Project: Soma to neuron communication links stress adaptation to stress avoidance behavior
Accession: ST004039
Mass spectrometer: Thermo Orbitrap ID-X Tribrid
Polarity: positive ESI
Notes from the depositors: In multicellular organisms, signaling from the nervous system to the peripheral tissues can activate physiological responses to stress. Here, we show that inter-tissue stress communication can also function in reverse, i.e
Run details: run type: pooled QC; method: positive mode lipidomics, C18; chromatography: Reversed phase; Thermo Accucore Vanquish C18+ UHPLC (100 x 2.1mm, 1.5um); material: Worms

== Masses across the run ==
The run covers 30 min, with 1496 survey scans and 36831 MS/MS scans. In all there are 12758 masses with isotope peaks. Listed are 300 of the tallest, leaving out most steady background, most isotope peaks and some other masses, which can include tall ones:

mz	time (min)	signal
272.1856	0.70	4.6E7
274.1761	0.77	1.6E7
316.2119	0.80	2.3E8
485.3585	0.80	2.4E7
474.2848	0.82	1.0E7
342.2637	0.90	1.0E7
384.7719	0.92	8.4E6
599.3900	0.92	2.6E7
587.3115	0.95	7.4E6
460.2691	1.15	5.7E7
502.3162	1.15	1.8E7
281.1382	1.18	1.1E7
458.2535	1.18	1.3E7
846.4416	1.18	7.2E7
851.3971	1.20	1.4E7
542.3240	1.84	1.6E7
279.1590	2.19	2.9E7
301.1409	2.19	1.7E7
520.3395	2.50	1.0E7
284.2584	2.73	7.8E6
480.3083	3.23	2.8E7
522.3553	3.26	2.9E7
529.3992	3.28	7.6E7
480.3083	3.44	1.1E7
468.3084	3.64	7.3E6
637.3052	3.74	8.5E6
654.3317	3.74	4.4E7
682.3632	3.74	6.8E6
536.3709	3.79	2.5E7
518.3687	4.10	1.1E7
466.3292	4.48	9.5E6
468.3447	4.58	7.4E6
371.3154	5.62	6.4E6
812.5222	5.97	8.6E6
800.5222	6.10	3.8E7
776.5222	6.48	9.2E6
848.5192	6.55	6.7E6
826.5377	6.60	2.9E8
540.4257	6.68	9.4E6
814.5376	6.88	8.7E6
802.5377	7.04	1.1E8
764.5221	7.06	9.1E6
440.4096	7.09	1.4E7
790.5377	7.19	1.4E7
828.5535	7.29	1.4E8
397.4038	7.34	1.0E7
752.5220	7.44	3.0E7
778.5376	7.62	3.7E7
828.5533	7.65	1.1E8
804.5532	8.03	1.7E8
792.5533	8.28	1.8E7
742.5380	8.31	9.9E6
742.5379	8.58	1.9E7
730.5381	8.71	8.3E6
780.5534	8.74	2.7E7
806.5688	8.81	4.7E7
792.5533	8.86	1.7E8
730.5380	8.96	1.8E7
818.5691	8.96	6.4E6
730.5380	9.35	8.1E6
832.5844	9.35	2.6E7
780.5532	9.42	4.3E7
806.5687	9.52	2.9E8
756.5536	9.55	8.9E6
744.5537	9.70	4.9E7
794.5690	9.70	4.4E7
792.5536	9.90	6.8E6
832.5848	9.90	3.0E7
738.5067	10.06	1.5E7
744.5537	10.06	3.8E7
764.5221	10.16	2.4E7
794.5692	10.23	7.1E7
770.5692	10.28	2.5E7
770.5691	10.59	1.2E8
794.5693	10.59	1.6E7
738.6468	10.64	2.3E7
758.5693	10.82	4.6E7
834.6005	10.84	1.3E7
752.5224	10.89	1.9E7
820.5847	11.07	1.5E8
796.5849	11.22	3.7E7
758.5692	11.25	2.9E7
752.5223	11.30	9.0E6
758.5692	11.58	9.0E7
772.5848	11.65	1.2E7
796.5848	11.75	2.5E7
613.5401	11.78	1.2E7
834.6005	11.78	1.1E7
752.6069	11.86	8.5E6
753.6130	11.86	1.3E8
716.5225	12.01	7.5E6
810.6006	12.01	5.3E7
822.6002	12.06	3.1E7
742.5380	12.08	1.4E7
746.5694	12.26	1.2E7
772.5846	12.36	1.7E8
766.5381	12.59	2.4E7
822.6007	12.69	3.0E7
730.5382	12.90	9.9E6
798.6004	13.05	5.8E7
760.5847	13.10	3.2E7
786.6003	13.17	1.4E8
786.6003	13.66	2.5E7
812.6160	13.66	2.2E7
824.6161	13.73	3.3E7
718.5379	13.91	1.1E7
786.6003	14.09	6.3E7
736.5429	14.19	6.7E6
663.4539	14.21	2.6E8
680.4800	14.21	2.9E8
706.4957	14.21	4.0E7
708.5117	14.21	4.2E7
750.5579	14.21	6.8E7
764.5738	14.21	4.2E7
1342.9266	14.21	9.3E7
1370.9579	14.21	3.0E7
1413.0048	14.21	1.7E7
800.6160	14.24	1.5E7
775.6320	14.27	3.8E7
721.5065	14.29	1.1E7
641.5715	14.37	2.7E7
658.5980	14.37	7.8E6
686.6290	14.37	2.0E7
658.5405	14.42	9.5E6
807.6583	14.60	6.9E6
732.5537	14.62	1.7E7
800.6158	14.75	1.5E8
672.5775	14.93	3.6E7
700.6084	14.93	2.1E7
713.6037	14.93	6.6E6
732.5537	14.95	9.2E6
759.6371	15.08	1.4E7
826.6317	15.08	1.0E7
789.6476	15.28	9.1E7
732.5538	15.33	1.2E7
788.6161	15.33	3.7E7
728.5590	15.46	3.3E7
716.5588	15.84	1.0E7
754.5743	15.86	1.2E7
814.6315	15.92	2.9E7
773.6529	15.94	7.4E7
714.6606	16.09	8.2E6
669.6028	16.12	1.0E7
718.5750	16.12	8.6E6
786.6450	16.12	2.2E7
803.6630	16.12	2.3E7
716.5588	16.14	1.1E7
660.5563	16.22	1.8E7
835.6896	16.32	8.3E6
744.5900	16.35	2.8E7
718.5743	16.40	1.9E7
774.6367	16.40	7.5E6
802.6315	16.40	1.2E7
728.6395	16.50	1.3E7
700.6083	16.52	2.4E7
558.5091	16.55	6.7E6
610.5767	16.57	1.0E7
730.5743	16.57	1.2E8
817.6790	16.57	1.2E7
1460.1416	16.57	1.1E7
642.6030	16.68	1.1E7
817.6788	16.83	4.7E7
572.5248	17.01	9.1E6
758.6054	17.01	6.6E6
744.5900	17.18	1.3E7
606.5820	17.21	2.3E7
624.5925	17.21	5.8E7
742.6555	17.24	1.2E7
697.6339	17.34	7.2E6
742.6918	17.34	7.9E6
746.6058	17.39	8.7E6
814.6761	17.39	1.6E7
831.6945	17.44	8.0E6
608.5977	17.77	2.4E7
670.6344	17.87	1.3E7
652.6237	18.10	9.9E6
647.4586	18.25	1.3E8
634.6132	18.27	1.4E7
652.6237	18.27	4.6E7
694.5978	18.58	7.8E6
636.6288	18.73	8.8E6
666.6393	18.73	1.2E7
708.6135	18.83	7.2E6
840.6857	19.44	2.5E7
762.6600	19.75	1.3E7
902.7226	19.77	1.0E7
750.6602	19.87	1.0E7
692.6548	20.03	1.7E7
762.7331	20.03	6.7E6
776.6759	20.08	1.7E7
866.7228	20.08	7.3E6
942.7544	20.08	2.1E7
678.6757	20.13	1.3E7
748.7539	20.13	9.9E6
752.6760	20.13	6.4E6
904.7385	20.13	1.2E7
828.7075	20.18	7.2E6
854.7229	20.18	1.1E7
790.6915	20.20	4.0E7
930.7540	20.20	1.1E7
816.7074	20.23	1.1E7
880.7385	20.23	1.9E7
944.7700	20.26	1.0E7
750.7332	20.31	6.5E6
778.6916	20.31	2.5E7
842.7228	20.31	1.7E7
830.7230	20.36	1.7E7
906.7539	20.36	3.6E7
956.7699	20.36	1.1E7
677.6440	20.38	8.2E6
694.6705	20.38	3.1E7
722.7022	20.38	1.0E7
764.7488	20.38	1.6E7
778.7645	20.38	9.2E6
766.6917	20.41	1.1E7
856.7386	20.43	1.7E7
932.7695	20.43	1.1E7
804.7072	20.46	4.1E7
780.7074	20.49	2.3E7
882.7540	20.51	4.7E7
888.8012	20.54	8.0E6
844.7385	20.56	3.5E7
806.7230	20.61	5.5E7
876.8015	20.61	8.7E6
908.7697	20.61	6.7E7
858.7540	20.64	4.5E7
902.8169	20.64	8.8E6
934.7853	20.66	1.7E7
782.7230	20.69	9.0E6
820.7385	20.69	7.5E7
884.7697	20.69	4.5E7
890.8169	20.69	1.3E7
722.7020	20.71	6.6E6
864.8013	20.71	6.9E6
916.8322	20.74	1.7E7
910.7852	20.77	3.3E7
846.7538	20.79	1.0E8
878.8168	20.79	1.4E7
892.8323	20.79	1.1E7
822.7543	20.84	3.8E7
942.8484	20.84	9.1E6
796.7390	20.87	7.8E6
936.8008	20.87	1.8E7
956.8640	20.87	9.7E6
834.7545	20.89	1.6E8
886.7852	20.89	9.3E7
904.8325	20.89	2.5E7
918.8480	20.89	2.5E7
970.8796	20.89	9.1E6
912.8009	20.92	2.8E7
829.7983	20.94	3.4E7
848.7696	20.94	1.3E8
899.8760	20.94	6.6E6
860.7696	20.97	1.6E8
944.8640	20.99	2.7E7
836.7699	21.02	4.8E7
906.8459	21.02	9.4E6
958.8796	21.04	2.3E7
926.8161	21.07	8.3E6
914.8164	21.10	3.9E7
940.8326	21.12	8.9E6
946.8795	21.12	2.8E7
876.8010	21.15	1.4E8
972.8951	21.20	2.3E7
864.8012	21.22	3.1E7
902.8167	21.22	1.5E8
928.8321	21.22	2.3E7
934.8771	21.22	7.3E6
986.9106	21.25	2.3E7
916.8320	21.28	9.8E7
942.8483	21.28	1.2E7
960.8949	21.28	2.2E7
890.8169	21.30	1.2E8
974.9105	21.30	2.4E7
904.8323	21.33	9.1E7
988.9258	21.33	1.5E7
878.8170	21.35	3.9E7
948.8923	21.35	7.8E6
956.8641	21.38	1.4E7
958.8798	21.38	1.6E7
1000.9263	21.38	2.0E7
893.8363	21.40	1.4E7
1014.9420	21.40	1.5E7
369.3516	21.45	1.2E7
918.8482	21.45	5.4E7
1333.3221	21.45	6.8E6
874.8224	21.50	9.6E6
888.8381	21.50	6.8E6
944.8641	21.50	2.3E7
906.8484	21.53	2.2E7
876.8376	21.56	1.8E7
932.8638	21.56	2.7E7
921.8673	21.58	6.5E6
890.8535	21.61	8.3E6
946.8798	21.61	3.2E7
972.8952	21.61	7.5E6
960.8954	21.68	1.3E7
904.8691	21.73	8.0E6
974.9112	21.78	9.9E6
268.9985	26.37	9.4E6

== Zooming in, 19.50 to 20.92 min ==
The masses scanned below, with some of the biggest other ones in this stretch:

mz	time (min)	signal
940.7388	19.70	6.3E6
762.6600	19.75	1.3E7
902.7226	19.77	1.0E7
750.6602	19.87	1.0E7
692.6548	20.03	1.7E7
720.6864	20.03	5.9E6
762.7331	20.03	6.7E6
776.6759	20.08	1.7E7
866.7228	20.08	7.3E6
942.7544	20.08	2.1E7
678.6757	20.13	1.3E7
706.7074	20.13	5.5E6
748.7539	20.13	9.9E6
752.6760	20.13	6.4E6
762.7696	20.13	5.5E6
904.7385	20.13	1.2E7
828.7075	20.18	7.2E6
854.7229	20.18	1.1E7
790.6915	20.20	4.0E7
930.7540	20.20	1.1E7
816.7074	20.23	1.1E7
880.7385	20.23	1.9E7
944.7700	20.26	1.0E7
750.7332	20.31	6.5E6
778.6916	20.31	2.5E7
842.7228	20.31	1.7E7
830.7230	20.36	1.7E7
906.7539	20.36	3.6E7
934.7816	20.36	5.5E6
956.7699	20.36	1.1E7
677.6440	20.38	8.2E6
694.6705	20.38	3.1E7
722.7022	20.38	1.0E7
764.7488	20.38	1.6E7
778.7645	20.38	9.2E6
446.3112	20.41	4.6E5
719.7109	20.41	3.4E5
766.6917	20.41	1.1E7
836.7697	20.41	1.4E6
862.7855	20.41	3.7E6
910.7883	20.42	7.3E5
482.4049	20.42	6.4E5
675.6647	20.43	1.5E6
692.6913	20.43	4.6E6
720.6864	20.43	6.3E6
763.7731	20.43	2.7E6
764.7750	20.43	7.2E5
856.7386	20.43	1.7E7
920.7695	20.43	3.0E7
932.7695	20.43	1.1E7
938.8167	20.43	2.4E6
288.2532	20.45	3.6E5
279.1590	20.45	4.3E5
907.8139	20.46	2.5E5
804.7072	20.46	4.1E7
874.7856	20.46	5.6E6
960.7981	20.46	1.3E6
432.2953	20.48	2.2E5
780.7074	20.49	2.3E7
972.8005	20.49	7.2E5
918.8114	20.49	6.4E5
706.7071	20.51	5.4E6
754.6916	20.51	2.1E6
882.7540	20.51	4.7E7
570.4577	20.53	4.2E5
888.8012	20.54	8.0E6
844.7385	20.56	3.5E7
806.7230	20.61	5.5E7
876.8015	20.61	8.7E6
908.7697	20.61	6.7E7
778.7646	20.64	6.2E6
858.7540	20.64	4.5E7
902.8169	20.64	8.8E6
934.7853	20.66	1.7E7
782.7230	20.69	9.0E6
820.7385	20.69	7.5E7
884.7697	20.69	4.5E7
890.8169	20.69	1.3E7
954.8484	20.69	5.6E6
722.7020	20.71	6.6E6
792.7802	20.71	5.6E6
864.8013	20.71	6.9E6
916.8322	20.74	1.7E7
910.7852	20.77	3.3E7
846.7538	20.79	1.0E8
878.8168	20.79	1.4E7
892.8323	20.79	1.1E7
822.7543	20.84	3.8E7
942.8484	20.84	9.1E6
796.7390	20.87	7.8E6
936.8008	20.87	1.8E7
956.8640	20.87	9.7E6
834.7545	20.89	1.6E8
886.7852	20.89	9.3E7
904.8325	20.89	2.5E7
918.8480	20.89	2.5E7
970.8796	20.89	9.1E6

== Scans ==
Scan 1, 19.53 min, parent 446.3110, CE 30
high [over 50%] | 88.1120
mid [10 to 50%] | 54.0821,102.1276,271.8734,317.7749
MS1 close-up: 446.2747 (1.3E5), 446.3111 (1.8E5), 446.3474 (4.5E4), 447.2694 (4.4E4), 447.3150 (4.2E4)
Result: Ion formula probably C23H44NO7+. A better scan would help confirm this. (p = 0.72) The spectrum may be mixed.
Peak assignments:
102.1276: C6H16N+
88.1120: C5H14N+

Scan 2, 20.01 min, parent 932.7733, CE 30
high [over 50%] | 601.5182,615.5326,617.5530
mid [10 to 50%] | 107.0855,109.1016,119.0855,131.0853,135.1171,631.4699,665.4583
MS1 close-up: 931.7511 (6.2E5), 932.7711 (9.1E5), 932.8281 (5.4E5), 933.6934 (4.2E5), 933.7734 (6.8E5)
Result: Ion formula probably C60H102NO6+. (p = 0.79).
Peak assignments:
631.4699: C42H63O4+
617.5530: C43H71NO+•
615.5326: C40H71O4+
601.5182: C39H69O4+
135.1171: C10H15+
131.0853: C10H11+
119.0855: C9H11+
109.1016: C8H13+
107.0855: C8H11+

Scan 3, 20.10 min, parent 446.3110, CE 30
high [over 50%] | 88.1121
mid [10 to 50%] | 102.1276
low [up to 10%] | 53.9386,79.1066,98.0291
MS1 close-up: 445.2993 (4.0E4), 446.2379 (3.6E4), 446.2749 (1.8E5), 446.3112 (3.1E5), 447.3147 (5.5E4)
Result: Candidate ion formulas, none certain: C23H44NO7+, score 0.65. If C23H44NO7+: assigned product ions: 102.1276 C6H16N+, 88.1121 C5H14N+.

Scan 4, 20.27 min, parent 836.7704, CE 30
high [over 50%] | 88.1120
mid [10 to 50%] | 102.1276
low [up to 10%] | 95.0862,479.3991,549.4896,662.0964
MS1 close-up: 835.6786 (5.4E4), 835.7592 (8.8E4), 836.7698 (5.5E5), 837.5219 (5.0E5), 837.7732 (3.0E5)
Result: Composition C52H102NO6+; not identified further. (p = 0.99). Class: Glycerolipids.
Peak assignments:
95.0862: C7H11+

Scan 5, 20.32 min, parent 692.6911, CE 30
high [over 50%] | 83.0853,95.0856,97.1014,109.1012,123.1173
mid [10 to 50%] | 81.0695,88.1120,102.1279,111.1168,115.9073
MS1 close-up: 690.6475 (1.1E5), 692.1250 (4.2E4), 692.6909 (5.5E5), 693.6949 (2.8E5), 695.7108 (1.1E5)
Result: Ion formula probably C45H90NO3+. (p = 0.71).
Peak assignments:
123.1173: C9H15+
111.1168: C8H15+
109.1012: C8H13+
97.1014: C7H13+
95.0856: C7H11+
83.0853: C6H11+
81.0695: C6H9+

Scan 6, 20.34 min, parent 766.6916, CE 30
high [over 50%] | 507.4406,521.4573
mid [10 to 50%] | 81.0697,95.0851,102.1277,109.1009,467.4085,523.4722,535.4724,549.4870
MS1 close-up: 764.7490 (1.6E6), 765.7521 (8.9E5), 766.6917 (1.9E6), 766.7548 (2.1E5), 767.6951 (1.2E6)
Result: Composition C47H92NO6+; not identified further. (p = 1.00). Class: Glycerolipids.
Peak assignments:
549.4870: C35H65O4+
535.4724: C34H63O4+
523.4722: C33H63O4+
507.4406: C32H59O4+
467.4085: C29H55O4+
109.1009: C8H13+
95.0851: C7H11+
81.0697: C6H9+

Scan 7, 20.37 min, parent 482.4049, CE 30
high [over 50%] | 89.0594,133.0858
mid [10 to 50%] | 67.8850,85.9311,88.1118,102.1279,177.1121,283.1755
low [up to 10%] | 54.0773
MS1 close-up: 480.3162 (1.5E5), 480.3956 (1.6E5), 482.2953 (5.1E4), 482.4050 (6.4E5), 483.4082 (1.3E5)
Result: Composition C25H56NO7+; not identified further. (p = 0.98).
Peak assignments:
283.1755: C12H27O7+

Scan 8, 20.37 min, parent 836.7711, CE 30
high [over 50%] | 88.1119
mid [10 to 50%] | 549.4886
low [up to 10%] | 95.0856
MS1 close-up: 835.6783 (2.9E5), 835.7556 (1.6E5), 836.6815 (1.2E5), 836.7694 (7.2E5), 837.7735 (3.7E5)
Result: Composition C52H102NO6+; not identified further. (p = 0.99). Class: Glycerolipids.
Peak assignments:
95.0856: C7H11+

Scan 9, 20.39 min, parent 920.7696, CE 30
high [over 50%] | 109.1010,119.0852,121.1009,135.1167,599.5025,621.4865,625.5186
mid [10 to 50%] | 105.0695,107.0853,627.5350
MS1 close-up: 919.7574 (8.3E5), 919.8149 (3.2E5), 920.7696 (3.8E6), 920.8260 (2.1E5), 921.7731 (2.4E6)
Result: Level 3: TG 56:8 | C59H98O6 | [M+NH4]+.
Peak assignments:
627.5350: C41H71O4+
625.5186: C41H69O4+
621.4865: C41H65O4+
599.5025: C39H67O4+
135.1167: C10H15+
121.1009: C9H13+
119.0852: C9H11+
109.1010: C8H13+
107.0853: C8H11+
105.0695: C8H9+

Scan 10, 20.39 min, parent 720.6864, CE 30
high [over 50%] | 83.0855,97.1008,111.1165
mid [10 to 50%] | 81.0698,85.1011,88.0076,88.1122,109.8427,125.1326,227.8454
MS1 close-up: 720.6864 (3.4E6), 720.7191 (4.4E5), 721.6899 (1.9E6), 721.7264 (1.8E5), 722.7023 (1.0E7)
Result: Composition C46H90NO4+; not identified further. (p = 0.95).
Peak assignments:
125.1326: C9H17+
111.1165: C8H15+
97.1008: C7H13+
85.1011: C6H13+
83.0855: C6H11+
81.0698: C6H9+

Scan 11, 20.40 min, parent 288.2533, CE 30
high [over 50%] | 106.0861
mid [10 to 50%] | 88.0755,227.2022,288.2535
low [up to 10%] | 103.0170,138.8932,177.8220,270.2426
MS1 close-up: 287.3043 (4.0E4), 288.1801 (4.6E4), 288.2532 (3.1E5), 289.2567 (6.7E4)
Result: [M+H]+ of C16H33NO3: Lauryl diethanolamide, CCCCCCCCCCCC(=O)N(CCO)CCO, or an isomer much like it. (p = 0.98). Class: Fatty Acyls.
Peak assignments:
288.2535: C16H34NO3+ (precursor)
270.2426: C16H32NO2+ (loss of H2O)
106.0861: C4H12NO2+
88.0755: C4H10NO+
Structure candidates for C16H33NO3 [M+H]+, most likely first:
Lauryl diethanolamide, CCCCCCCCCCCC(=O)N(CCO)CCO 0.16
other 0.84

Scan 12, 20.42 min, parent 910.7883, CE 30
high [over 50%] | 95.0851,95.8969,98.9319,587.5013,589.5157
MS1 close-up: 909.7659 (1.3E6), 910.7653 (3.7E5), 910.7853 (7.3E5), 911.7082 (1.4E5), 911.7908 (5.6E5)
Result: Ion formula probably C58H104NO6+. A better scan would help confirm this.

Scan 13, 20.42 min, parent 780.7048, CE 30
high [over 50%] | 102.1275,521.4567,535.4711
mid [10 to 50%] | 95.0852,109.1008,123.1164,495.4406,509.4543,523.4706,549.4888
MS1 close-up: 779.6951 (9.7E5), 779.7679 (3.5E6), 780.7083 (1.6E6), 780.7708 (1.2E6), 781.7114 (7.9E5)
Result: Composition C48H94NO6+; not identified further. (p = 1.00). Class: Glycerolipids.
Peak assignments:
535.4711: C34H63O4+
523.4706: C33H63O4+
521.4567: C33H61O4+
509.4543: C32H61O4+
495.4406: C31H59O4+
123.1164: C9H15+
109.1008: C8H13+
95.0852: C7H11+

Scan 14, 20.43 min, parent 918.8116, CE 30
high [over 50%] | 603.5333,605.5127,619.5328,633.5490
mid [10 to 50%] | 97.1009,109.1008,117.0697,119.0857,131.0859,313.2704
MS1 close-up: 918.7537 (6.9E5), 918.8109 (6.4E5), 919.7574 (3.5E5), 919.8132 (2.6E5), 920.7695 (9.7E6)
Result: Ion formula probably C57H108NO7+. The spectrum may be mixed.
Peak assignments:
605.5127: C38H69O5+
603.5333: C39H71O4+
131.0859: C10H11+
119.0857: C9H11+
117.0697: C9H9+
109.1008: C8H13+
97.1009: C7H13+

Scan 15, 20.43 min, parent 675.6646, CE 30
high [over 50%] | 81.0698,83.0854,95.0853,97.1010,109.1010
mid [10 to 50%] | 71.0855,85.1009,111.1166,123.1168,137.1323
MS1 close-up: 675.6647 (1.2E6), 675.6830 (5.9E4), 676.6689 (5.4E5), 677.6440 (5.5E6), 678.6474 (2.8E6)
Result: Ion formula probably C45H87O3+. Another ion of the same compound would help confirm this. (p = 0.59).
Peak assignments:
137.1323: C10H17+
123.1168: C9H15+
111.1166: C8H15+
109.1010: C8H13+
97.1010: C7H13+
95.0853: C7H11+
85.1009: C6H13+
83.0854: C6H11+
81.0698: C6H9+
71.0855: C5H11+

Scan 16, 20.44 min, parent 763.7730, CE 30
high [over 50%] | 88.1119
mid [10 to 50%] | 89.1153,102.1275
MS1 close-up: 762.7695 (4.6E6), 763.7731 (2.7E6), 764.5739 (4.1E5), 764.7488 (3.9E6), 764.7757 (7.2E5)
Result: Tentatively the lipid Cer 50:0;O3 (C50H101NO4, [M+H-H2O]+). What was isolated is the M+1 isotope of that ion. (p = 0.66)

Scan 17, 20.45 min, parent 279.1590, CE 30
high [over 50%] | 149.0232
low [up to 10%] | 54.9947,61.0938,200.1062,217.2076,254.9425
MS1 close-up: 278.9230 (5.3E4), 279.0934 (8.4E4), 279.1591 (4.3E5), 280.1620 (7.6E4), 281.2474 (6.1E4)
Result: Composition C16H23O4+; not identified further. (p = 0.98). Class: Benzene and substituted derivatives.
Peak assignments:
149.0232: C8H5O3+
Structure candidates for C16H22O4 [M+H]+, most likely first:
Dibutyl phthalate, CCCCOC(=O)c1ccccc1C(=O)OCCCC 0.14
Octyl hydrogen phthalate, CCCCCCCCOC(=O)c1ccccc1C(=O)O 0.05
Diisobutyl phthalate, CC(C)COC(=O)c1ccccc1C(=O)OCC(C)C 0.05
other 0.76

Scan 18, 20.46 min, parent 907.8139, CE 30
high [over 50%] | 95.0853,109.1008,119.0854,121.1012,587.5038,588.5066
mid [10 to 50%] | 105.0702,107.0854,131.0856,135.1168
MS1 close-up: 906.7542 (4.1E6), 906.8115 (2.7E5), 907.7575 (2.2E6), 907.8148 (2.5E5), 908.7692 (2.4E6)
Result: Small ions: 135.1168 C10H15+, 131.0856 C10H11+, 121.1012 C9H13+, 119.0854 C9H11+, 109.1008 C8H13+, 107.0854 C8H11+, 105.0702 C8H9+, 95.0853 C7H11+. The spectrum may be mixed.

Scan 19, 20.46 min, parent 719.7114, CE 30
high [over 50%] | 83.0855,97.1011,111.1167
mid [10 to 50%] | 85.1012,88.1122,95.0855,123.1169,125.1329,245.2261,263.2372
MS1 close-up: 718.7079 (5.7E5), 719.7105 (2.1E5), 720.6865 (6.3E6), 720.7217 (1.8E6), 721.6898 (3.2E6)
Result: Small ions: 123.1169 C9H15+, 111.1167 C8H15+, 97.1011 C7H13+, 95.0855 C7H11+, 88.1122 C5H14N+, 85.1012 C6H13+, 83.0855 C6H11+.

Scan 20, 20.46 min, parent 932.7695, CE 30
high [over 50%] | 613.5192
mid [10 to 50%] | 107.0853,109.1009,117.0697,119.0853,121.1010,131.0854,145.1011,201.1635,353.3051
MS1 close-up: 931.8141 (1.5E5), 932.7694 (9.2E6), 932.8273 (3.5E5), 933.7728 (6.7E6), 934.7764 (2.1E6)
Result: Ion formula probably C60H102NO6+.
Peak assignments:
613.5192: C40H69O4+
353.3051: C22H41O3+
201.1635: C15H21+
145.1011: C11H13+
131.0854: C10H11+
121.1010: C9H13+
119.0853: C9H11+
117.0697: C9H9+
109.1009: C8H13+
107.0853: C8H11+

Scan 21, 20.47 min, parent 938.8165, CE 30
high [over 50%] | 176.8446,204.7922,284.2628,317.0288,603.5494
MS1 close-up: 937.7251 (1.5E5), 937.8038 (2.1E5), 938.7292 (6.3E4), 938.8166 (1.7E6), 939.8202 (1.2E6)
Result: Ion formula probably C60H108NO6+.

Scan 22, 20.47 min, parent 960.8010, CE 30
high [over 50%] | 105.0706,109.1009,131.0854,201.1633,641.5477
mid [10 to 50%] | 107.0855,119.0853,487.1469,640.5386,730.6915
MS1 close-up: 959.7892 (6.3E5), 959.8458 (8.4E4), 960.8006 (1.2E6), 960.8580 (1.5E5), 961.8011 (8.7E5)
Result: Composition C62H106NO6+; not identified further. (p = 0.94). Class: Glycerolipids.
Peak assignments:
730.6915: C44H92NO6+
641.5477: C42H73O4+
201.1633: C15H21+
131.0854: C10H11+
119.0853: C9H11+
109.1009: C8H13+
107.0855: C8H11+
105.0706: C8H9+

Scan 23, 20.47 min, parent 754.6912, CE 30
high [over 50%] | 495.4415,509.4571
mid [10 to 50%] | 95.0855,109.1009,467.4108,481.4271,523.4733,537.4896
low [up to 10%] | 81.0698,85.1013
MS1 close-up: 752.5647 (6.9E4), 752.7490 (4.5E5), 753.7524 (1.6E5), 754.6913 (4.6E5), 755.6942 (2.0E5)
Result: Level 3: TG 43:0 | C46H88O6 | [M+NH4]+.
Peak assignments:
509.4571: C32H61O4+
109.1009: C8H13+
95.0855: C7H11+
85.1013: C6H13+
81.0698: C6H9+

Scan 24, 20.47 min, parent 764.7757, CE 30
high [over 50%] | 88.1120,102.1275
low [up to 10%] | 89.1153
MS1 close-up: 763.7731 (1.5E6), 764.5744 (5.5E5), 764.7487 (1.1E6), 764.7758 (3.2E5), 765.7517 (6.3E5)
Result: Small ions: 102.1275 C6H16N+, 88.1120 C5H14N+. The spectrum may be mixed.

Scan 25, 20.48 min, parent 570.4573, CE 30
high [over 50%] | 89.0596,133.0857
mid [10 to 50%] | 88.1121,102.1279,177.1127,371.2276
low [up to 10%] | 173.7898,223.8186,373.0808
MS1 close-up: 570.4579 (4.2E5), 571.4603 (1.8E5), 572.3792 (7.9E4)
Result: Likely formula C29H60O9 ([M+NH4]+, ion C29H64NO9+). (p = 0.93). Class: Organooxygen compounds.
Peak assignments:
371.2276: C16H35O9+
177.1127: C8H17O4+
133.0857: C6H13O3+
89.0596: C4H9O2+
Structure candidates for C29H60O9 [M+NH4]+, most likely first:
CCCCCCCCCCCC(C)OCCOCCOCCOCCOCCOCCOCCOCCO 0.26
CCCCCCCCCCCCCOCCOCCOCCOCCOCCOCCOCCOCCO 0.14
CCCCCCCCCCC(CC)OCCOCCOCCOCCOCCOCCOCCOCCO (in silico) 0.04
CCCCCCC(CCCCCC)OCCOCCOCCOCCOCCOCCOCCOCCO (in silico) 0.03
other 0.53

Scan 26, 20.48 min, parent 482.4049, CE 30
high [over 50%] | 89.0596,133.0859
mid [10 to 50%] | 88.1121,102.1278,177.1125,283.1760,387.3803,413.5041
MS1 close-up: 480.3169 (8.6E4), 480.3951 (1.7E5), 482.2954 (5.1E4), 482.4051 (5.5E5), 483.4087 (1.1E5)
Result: Composition C25H56NO7+; not identified further. (p = 0.98) Class: Organooxygen compounds.

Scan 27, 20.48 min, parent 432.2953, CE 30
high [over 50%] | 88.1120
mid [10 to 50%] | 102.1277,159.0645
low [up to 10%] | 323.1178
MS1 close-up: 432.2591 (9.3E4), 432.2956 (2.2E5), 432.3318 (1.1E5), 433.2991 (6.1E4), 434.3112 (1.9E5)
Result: Ion formula probably C22H42NO7+. (p = 0.72).
Peak assignments:
159.0645: C7H11O4+
102.1277: C6H16N+
88.1120: C5H14N+
Structure candidates for C22H38O7 [M+NH4]+, most likely first:
Ascorbyl palmitate, CCCCCCCCCCCCCCCC(=O)OCC(O)C1OC(=O)C(O)=C1O 0.14
other 0.86

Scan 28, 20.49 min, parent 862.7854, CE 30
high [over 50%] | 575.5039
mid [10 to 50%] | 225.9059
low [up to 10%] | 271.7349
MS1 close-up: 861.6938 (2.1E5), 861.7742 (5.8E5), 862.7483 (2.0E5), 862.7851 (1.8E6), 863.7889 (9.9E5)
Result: Likely formula C54H100O6 ([M+NH4]+, ion C54H104NO6+). (p = 0.72). Class: Glycerolipids.
Peak assignments:
575.5039: C37H67O4+

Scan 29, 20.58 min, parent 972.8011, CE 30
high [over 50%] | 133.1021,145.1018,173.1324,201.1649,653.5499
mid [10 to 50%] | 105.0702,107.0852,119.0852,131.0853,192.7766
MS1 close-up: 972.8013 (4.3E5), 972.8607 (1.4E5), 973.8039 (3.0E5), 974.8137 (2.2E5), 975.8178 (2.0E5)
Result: Ion formula probably C63H106NO6+.
Peak assignments:
653.5499: C43H73O4+
173.1324: C13H17+
145.1018: C11H13+
131.0853: C10H11+
119.0852: C9H11+
107.0852: C8H11+
105.0702: C8H9+

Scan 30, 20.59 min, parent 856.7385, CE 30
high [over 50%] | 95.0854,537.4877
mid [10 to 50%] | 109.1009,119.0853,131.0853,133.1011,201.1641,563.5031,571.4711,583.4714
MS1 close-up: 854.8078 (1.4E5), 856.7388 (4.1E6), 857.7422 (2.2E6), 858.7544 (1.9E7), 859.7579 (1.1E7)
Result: Composition C54H98NO6+; not identified further. (p = 0.99).
Peak assignments:
583.4714: C38H63O4+
571.4711: C37H63O4+
563.5031: C36H67O4+
537.4877: C34H65O4+
201.1641: C15H21+
133.1011: C10H13+
131.0853: C10H11+
119.0853: C9H11+
109.1009: C8H13+
95.0854: C7H11+

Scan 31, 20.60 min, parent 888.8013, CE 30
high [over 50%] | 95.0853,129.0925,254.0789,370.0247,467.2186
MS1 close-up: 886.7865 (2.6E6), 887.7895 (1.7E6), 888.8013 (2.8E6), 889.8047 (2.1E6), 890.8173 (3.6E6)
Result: Ion formula probably C56H106NO6+.

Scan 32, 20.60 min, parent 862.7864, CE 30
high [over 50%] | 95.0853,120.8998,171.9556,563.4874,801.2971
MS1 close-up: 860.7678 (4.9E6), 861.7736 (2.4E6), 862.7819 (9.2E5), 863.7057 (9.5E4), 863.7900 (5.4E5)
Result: Ion formula probably C54H104NO6+.

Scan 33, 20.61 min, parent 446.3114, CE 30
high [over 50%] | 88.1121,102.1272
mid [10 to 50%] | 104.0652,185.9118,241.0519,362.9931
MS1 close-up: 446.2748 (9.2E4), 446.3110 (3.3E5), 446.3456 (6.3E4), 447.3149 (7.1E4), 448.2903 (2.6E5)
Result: Candidate ion formulas, none certain: C23H44NO7+, score 0.70. If C23H44NO7+: assigned product ions: 102.1272 C6H16N+, 88.1121 C5H14N+.

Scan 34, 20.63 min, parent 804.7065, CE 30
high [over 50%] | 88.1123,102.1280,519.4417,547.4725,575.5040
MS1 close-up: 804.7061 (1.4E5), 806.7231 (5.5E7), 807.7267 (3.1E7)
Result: Ion formula probably C50H94NO6+. (p = 0.87). Class: Glycerolipids.
Peak assignments:
575.5040: C37H67O4+
547.4725: C35H63O4+

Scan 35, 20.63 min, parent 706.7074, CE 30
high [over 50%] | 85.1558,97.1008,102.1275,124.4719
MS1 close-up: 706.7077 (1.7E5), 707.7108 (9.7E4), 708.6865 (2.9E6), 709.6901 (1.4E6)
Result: Ion formula probably C46H92NO3+. A better scan would help confirm this. (p = 0.89).
Peak assignments:
102.1275: C6H16N+
97.1008: C7H13+

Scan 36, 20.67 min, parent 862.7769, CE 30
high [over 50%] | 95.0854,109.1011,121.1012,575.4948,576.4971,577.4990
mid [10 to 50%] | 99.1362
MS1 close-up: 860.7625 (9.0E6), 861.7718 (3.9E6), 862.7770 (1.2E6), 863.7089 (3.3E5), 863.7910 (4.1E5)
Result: Ion formula probably C54H102NO6+. What was isolated is the M+2 isotope of that ion. (p = 0.75)

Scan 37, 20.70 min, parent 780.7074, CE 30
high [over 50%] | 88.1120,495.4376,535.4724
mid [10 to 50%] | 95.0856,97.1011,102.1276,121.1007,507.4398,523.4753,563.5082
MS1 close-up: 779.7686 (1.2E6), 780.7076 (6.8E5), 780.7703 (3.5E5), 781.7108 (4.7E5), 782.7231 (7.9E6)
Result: Composition C48H94NO6+; not identified further. (p = 0.99). Class: Glycerolipids.
Peak assignments:
535.4724: C34H63O4+
507.4398: C32H59O4+
121.1007: C9H13+
97.1011: C7H13+
95.0856: C7H11+

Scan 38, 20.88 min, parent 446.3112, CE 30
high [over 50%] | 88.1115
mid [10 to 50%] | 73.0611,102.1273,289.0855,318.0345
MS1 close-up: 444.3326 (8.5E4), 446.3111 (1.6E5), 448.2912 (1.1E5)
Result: Small ions: 102.1273 C6H16N+, 88.1115 C5H14N+. Candidate ion formulas, none certain: C23H44NO7+, score 0.33.

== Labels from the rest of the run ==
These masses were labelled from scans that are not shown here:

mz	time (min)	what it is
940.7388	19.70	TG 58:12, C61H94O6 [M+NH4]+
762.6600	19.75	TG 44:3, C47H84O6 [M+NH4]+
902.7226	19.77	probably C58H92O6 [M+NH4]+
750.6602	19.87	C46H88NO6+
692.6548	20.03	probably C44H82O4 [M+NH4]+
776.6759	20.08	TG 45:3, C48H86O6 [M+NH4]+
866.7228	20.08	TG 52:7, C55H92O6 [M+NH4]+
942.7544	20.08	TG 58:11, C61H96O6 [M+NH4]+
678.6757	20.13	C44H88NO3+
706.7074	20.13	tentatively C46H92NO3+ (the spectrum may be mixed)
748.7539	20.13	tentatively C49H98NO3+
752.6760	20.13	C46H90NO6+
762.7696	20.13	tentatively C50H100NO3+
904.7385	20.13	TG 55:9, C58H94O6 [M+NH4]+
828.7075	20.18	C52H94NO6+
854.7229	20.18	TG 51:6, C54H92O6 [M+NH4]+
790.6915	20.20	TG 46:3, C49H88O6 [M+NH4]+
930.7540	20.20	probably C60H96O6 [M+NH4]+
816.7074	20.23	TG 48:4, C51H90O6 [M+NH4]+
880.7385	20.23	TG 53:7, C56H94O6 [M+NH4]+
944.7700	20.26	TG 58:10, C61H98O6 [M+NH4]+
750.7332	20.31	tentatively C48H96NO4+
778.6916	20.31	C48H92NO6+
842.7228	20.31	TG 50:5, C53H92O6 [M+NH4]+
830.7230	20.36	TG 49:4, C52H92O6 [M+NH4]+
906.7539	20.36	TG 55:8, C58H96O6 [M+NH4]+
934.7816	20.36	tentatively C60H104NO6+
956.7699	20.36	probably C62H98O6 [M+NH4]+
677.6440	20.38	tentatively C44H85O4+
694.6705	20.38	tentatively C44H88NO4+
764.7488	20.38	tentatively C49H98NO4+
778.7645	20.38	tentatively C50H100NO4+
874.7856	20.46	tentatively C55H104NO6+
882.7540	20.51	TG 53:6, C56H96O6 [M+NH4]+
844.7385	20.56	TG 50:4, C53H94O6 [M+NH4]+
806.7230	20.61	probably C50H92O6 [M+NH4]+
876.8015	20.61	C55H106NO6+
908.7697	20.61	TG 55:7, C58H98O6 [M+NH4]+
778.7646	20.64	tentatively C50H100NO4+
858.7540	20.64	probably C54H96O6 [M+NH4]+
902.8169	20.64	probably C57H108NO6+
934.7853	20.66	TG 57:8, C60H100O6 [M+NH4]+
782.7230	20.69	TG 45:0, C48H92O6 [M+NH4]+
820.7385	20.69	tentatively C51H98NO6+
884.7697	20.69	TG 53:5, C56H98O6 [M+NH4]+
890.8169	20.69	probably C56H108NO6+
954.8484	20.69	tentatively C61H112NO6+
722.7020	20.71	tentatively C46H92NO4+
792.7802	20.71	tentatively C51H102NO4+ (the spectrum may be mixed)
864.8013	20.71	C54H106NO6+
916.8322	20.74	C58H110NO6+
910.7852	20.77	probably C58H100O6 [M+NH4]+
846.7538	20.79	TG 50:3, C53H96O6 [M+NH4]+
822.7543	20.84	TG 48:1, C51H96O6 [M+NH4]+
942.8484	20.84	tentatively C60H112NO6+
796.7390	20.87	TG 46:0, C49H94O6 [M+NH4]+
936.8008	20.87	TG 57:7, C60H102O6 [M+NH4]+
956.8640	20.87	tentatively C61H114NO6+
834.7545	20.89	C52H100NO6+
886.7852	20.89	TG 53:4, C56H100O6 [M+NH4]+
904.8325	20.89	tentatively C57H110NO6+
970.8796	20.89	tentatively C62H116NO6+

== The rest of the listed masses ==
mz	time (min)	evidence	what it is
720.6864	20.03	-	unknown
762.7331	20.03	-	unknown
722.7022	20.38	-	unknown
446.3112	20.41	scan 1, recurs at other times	tentatively C23H44NO7+ (the spectrum may be mixed) (perhaps background, or a peak's tail)
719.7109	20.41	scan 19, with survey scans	probably an isotope peak of 718.7076
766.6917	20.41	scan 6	C47H92NO6+
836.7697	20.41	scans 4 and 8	C52H102NO6+
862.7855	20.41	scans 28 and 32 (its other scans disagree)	probably C54H100O6 [M+NH4]+
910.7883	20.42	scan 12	tentatively C58H104NO6+
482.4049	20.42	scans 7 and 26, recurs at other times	C25H56NO7+ (perhaps background, or a peak's tail)
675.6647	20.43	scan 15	tentatively C45H87O3+
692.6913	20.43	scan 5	tentatively C45H90NO3+
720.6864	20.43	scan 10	C46H90NO4+
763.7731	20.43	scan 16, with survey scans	probably an isotope peak of 762.7695
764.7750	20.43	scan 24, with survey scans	probably an isotope peak of 762.7695
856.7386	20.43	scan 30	C54H98NO6+
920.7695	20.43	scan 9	TG 56:8, C59H98O6 [M+NH4]+
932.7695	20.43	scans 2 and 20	tentatively C60H102NO6+
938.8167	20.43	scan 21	tentatively C60H108NO6+
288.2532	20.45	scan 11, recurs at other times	Lauryl diethanolamide or an isomer, C16H33NO3 [M+H]+, usually a lab contaminant (perhaps background, or a peak's tail)
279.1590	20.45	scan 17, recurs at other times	C16H23O4+ (perhaps background, or a peak's tail)
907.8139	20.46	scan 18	unknown
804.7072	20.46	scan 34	tentatively C50H94NO6+
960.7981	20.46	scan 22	C62H106NO6+
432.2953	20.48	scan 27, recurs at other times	tentatively C22H42NO7+ (perhaps background, or a peak's tail)
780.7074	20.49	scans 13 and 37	C48H94NO6+
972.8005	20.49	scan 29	tentatively C63H106NO6+
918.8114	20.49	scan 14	tentatively C57H108NO7+ (the spectrum may be mixed)
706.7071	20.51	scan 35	tentatively C46H92NO3+
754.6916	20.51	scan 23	TG 43:0, C46H88O6 [M+NH4]+
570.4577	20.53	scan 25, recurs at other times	probably C29H60O9 [M+NH4]+ (perhaps background, or a peak's tail)
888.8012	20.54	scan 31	tentatively C56H106NO6+
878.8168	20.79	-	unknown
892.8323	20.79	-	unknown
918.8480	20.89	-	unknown